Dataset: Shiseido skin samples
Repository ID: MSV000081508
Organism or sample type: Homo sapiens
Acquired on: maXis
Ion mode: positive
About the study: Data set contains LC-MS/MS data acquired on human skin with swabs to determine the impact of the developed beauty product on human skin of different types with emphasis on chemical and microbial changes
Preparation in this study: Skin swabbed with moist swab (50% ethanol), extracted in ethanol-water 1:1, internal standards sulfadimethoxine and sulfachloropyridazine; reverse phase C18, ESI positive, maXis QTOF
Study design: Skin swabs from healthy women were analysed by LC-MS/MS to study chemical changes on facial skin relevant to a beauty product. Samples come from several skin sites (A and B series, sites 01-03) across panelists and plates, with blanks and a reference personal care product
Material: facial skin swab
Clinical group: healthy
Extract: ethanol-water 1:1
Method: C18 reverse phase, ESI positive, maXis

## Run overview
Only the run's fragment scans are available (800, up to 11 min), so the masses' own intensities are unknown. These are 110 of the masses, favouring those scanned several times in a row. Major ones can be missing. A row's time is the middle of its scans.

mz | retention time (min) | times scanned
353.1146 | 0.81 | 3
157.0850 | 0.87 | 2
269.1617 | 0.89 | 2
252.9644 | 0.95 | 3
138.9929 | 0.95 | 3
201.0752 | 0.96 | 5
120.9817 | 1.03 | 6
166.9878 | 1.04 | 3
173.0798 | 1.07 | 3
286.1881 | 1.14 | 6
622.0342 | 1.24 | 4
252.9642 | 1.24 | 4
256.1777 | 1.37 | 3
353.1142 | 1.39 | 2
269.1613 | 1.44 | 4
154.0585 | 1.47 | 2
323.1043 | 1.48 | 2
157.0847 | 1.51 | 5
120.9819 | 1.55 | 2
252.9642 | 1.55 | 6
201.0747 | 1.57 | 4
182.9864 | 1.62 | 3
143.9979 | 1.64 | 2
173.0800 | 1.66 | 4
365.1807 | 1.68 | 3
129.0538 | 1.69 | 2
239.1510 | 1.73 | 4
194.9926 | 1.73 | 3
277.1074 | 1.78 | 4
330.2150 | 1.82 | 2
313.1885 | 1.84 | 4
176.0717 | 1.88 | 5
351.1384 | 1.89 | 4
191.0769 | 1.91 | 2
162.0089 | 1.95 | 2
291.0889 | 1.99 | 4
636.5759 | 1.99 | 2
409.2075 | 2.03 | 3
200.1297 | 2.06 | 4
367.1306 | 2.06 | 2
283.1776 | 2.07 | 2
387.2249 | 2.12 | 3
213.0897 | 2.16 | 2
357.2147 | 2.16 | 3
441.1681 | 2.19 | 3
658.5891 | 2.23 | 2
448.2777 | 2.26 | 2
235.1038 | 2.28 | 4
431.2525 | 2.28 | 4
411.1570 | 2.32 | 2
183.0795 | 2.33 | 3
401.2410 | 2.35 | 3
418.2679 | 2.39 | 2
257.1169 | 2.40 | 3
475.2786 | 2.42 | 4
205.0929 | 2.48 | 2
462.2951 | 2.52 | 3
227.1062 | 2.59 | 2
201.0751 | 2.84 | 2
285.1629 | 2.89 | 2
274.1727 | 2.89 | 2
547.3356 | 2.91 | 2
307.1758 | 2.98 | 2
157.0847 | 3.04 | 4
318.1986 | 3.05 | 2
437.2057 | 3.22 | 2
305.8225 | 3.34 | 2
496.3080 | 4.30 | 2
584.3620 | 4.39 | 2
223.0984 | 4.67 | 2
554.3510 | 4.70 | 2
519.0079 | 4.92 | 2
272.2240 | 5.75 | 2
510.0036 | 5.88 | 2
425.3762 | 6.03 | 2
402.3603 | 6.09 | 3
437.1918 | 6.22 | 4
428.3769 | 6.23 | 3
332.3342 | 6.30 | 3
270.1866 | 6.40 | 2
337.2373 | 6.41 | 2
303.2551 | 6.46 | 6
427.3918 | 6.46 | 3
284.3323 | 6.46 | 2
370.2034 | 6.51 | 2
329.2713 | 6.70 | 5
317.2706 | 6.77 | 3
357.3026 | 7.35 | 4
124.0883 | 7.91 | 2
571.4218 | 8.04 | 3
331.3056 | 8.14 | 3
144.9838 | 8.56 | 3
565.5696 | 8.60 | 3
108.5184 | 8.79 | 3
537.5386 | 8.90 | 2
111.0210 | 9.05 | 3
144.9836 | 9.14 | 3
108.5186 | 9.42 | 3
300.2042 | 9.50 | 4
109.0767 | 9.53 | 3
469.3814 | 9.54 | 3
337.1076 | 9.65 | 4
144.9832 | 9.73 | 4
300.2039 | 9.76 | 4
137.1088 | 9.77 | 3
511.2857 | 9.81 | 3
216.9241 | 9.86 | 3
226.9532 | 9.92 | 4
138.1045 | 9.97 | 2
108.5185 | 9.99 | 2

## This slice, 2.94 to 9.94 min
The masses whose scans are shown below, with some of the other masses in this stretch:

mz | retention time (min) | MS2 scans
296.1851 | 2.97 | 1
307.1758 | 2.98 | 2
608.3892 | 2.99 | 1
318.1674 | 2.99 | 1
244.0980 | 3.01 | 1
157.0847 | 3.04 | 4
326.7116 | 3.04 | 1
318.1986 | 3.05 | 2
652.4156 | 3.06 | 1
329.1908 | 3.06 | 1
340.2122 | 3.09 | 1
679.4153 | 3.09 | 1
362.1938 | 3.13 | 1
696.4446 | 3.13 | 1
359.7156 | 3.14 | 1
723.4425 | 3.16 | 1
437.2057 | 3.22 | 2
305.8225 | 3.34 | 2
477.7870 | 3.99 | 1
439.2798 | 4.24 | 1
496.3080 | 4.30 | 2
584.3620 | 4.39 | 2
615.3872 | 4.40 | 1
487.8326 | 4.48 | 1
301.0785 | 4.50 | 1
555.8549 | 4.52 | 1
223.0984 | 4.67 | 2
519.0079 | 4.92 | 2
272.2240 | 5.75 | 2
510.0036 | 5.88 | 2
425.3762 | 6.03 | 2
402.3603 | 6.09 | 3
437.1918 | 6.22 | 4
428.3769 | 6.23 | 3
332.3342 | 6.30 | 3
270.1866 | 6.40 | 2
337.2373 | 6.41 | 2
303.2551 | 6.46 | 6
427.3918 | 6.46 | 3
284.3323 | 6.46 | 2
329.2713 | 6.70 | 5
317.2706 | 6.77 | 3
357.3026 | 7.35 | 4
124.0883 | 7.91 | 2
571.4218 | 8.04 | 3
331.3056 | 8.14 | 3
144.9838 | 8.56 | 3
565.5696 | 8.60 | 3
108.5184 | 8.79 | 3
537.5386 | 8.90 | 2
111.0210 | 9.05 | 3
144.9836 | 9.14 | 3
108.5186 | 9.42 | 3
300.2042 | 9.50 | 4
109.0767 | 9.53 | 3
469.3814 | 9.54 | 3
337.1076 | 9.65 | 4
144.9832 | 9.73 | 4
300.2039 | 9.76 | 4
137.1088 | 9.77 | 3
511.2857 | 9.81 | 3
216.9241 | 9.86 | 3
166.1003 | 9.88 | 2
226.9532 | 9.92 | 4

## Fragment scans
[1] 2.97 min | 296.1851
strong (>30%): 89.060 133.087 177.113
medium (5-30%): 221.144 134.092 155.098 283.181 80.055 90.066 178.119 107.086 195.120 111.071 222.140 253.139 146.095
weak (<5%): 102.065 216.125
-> Ion formula probably C16H26NO4+. A better scan would help confirm this. Confidence 0.78.
Fragment ions:
  216.125 C10H18NO4+ (loss of C6H8)
  107.086 C8H11+

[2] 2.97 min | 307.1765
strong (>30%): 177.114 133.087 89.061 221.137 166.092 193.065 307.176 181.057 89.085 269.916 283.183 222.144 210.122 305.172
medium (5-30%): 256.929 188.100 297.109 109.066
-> Fragments with one fitting formula: 89.061 C4H9O2+. Often a marker: 89.061 (polyethylene glycol unit); isomers are possible.

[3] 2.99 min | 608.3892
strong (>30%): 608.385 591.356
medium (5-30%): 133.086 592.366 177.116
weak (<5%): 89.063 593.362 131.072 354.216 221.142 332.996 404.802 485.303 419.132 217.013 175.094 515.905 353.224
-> Ion formula probably C26H58NO14+. Confidence 0.75. Class: Organooxygen compounds.
Fragment ions:
  608.385 C26H58NO14+ precursor
  591.356 C26H55O14+ (loss of NH3)
  133.086 C6H13O3+

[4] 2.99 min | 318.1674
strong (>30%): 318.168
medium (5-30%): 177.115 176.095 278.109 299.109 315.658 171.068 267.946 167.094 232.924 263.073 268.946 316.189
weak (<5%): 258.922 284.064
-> Ion formula probably C16H25NNaO4+. Another ion of the same compound would help confirm this.

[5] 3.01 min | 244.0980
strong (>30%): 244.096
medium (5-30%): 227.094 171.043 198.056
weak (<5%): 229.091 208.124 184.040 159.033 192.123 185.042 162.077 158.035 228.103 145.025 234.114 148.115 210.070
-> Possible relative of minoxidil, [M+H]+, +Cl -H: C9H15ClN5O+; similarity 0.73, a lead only. Ranked ion formulas (unconfirmed): C14H14NO3+ 0.91. If right, neutral C14H13NO3, [M+H]+. If C14H14NO3+: assigned ions: 198.056 C12H8NO2+, 184.040 C11H6NO2+, 171.043 C11H7O2+. Mass differences fit C2H6O to 198.056.

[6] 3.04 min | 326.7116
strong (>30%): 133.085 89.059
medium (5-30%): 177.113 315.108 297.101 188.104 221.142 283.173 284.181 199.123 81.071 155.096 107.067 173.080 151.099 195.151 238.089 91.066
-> Fragments with one fitting formula: 89.059 C4H9O2+, 81.071 C6H9+. Often a marker: 89.059 (polyethylene glycol unit); isomers are possible.

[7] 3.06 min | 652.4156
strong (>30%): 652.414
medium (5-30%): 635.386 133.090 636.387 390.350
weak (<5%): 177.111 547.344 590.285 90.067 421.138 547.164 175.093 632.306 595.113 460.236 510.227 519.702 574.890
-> Ion formula C28H62NO15+; adduct and structure open. A better scan would help confirm this.

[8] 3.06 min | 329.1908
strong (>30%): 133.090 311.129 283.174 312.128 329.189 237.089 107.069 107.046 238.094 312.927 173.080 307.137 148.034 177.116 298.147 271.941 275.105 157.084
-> Mass differences fit CH5N to 298.147. Fragments with one fitting formula: 107.069 C4H11O3+.

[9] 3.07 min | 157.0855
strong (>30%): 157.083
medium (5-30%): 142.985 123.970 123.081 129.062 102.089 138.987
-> Reads as inorganic or metal-containing ion. A better scan would help confirm this. Confidence 0.70.

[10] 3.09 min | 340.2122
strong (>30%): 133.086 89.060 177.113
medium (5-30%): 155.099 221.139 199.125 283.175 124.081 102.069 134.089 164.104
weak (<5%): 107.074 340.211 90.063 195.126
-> Ranked ion formulas (unconfirmed): C18H30NO5+ 0.52. Fragments with one fitting formula: 89.060 C4H9O2+. Often a marker: 89.060 (polyethylene glycol unit); isomers are possible.

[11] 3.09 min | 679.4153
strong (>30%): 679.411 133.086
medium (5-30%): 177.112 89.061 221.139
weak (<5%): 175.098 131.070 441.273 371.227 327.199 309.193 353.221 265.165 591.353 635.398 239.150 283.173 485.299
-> Tentatively HO-PEG15-OH, OCCOCCOCCOCCOCCOCCOCCOCCOCCOCCOCCOCCOCCOCCOCCO (C30H62O16, [M+H]+). Confidence 0.67. Class: Organooxygen compounds.
Structure candidates for C30H62O16 [M+H]+, most likely first:
  HO-PEG15-OH, OCCOCCOCCOCCOCCOCCOCCOCCOCCOCCOCCOCCOCCOCCOCCO (67%)
  other (33%)
Fragment ions:
  679.411 C30H63O16+ precursor
  591.353 C26H55O14+ (loss of C4H8O2)
  485.299 C22H45O11+
  441.273 C20H41O10+
  371.227 C16H35O9+
  353.221 C16H33O8+
  309.193 C14H29O7+
  283.173 C12H27O7+
  265.165 C12H25O6+
  239.150 C10H23O6+
  221.139 C10H21O5+
  177.112 C8H17O4+
  175.098 C8H15O4+
  133.086 C6H13O3+
  131.070 C6H11O3+
  89.061 C4H9O2+

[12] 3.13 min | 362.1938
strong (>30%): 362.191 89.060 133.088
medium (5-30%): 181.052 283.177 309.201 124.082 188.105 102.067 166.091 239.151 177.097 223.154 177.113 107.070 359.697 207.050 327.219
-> Fragments with one fitting formula: 107.070 C4H11O3+, 89.060 C4H9O2+. Often a marker: 89.060 (polyethylene glycol unit); isomers are possible.

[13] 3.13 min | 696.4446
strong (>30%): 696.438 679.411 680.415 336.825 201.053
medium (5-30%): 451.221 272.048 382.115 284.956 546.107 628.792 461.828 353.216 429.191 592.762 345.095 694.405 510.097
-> Appears at about the same time as scan 11, and the two masses fit one molecule, C30H62O16, as [M+H]+ there and [M+NH4]+ here. So this ion is probably C30H66NO16+.

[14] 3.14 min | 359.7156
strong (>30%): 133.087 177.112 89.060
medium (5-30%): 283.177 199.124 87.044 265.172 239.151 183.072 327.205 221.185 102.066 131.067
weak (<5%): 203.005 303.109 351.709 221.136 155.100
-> Fragments with one fitting formula: 89.060 C4H9O2+, 87.044 C4H7O2+. Often a marker: 89.060 (polyethylene glycol unit); isomers are possible.

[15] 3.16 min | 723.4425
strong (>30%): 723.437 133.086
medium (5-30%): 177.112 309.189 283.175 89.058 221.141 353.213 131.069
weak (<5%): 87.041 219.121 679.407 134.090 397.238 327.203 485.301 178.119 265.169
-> [M+H]+ of C32H66O17, probably HO-PEG16-OH, OCCOCCOCCOCCOCCOCCOCCOCCOCCOCCOCCOCCOCCOCCOCCOCCO. Confidence 0.83.
Structure candidates for C32H66O17 [M+H]+, most likely first:
  HO-PEG16-OH, OCCOCCOCCOCCOCCOCCOCCOCCOCCOCCOCCOCCOCCOCCOCCOCCO (83%)
  other (17%)
Fragment ions:
  723.437 C32H67O17+ precursor
  679.407 C30H63O16+ (loss of C2H4O)
  485.301 C22H45O11+ (piece *CCOCCOCCOCCOCCOCCOCCOCCOCCOCCOCCO)
  397.238 C25H33O4+
  353.213 C23H29O3+
  327.203 C14H31O8+ (piece *OCCOCCOCCOCCOCCOCCOCCO)
  309.189 C14H29O7+ (piece *CCOCCOCCOCCOCCOCCOCCO)
  283.175 C12H27O7+ (piece *OCCOCCOCCOCCOCCOCCO)
  221.141 C10H21O5+ (piece *CCOCCOCCOCCOCCO)
  219.121 C10H19O5+
  177.112 C8H17O4+ (piece *CCOCCOCCOCCO)
  133.086 C6H13O3+ (piece *CCOCCOCCO)
  131.069 C6H11O3+
  89.058 C4H9O2+ (piece *CCOCCO)

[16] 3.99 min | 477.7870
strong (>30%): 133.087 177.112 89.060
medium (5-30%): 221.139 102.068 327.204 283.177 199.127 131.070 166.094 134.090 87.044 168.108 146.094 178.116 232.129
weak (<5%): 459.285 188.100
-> Fragments with one fitting formula: 89.060 C4H9O2+, 87.044 C4H7O2+. Often a marker: 89.060 (polyethylene glycol unit); isomers are possible.

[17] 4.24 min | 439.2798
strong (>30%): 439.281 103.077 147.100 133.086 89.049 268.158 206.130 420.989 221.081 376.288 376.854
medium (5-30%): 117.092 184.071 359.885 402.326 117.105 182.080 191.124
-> Fragments with one fitting formula: 103.077 C5H11O2+.

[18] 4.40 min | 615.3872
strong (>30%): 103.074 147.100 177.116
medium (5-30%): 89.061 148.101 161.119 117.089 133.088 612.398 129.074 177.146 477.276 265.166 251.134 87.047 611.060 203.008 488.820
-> Fragments with one fitting formula: 89.061 C4H9O2+. Often a marker: 89.061 (polyethylene glycol unit); isomers are possible.

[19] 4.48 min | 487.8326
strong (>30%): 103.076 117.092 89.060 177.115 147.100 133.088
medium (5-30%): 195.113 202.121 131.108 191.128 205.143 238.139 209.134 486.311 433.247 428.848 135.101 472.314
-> Fragments with one fitting formula: 135.101 C6H15O3+, 89.060 C4H9O2+. Often a marker: 89.060 (polyethylene glycol unit); isomers are possible.

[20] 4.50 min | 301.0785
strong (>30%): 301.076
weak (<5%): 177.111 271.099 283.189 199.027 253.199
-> Ion formula probably C18H15NaOP+. Another ion of the same compound would help confirm this.

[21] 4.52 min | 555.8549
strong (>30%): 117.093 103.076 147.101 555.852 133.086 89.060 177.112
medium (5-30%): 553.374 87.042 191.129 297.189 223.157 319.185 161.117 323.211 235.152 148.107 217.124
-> Fragments with one fitting formula: 89.060 C4H9O2+, 87.042 C4H7O2+. Often a marker: 89.060 (polyethylene glycol unit); isomers are possible.

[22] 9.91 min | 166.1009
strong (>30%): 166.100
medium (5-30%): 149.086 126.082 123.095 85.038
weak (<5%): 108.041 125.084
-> Mass differences fit HNCO to 123.095.

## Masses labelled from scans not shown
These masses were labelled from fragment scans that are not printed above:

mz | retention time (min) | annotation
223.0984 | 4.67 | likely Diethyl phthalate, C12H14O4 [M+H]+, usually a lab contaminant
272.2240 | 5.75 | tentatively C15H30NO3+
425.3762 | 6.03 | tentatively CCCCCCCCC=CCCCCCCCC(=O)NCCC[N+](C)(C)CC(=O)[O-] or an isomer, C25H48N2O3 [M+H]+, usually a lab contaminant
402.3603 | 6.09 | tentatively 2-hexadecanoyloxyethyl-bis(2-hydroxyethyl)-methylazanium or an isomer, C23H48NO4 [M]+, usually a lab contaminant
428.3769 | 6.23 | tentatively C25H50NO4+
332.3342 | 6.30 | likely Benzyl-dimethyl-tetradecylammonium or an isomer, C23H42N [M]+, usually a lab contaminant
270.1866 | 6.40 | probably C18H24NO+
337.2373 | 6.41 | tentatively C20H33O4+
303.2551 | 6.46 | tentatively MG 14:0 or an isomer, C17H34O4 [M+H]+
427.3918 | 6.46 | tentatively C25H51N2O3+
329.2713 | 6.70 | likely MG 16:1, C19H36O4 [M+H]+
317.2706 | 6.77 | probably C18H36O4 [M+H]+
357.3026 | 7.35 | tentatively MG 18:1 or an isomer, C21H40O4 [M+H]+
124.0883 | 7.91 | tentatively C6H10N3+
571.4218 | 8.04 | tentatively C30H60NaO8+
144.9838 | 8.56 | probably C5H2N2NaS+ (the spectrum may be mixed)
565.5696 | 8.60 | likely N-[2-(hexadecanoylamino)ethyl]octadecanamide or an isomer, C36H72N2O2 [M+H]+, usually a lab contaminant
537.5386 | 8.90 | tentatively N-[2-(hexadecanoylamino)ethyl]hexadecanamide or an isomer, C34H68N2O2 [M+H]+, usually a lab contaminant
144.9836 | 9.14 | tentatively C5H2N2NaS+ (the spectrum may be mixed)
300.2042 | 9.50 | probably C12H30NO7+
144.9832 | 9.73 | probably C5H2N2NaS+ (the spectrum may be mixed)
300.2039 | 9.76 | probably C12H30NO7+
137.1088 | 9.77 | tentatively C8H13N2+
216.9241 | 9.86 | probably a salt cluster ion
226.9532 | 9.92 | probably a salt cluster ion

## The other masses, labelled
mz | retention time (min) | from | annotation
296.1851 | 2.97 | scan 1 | tentatively C16H26NO4+
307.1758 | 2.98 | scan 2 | no label
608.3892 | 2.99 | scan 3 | tentatively C26H58NO14+, in a PEG-type series, so probably a contaminant
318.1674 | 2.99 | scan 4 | tentatively C16H25NNaO4+
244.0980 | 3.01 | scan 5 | no label
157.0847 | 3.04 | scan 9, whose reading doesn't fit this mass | no label
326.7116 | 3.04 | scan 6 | no label
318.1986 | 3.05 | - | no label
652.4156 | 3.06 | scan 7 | probably C28H62NO15+, in a PEG-type series, so probably a contaminant
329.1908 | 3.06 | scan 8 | no label
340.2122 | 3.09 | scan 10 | no label
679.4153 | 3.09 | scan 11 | tentatively HO-PEG15-OH, C30H62O16 [M+H]+, usually a lab contaminant
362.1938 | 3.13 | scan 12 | no label
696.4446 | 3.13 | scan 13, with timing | probably [M+NH4]+ of the molecule that gives 679.4153 (tentatively HO-PEG15-OH), usually a lab contaminant
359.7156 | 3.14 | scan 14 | no label
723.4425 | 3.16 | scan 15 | likely HO-PEG16-OH, C32H66O17 [M+H]+, usually a lab contaminant
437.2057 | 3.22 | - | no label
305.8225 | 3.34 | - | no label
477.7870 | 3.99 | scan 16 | no label
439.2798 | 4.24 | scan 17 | no label
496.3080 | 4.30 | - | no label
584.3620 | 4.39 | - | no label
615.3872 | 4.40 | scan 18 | no label
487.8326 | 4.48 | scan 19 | no label
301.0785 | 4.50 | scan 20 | tentatively C18H15NaOP+
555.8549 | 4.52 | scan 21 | no label
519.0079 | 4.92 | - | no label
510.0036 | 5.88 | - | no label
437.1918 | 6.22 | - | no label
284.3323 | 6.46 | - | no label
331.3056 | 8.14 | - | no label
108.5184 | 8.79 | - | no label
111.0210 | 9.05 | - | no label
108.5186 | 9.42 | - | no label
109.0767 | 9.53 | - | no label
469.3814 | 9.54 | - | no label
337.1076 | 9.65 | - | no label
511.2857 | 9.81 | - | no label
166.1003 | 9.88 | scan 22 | no label

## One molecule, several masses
- At 3.09 min, 2 masses probably come from one molecule, tentatively HO-PEG15-OH (C30H62O16), usually a lab contaminant: 679.4153 [M+H]+ and 696.4446 [M+NH4]+.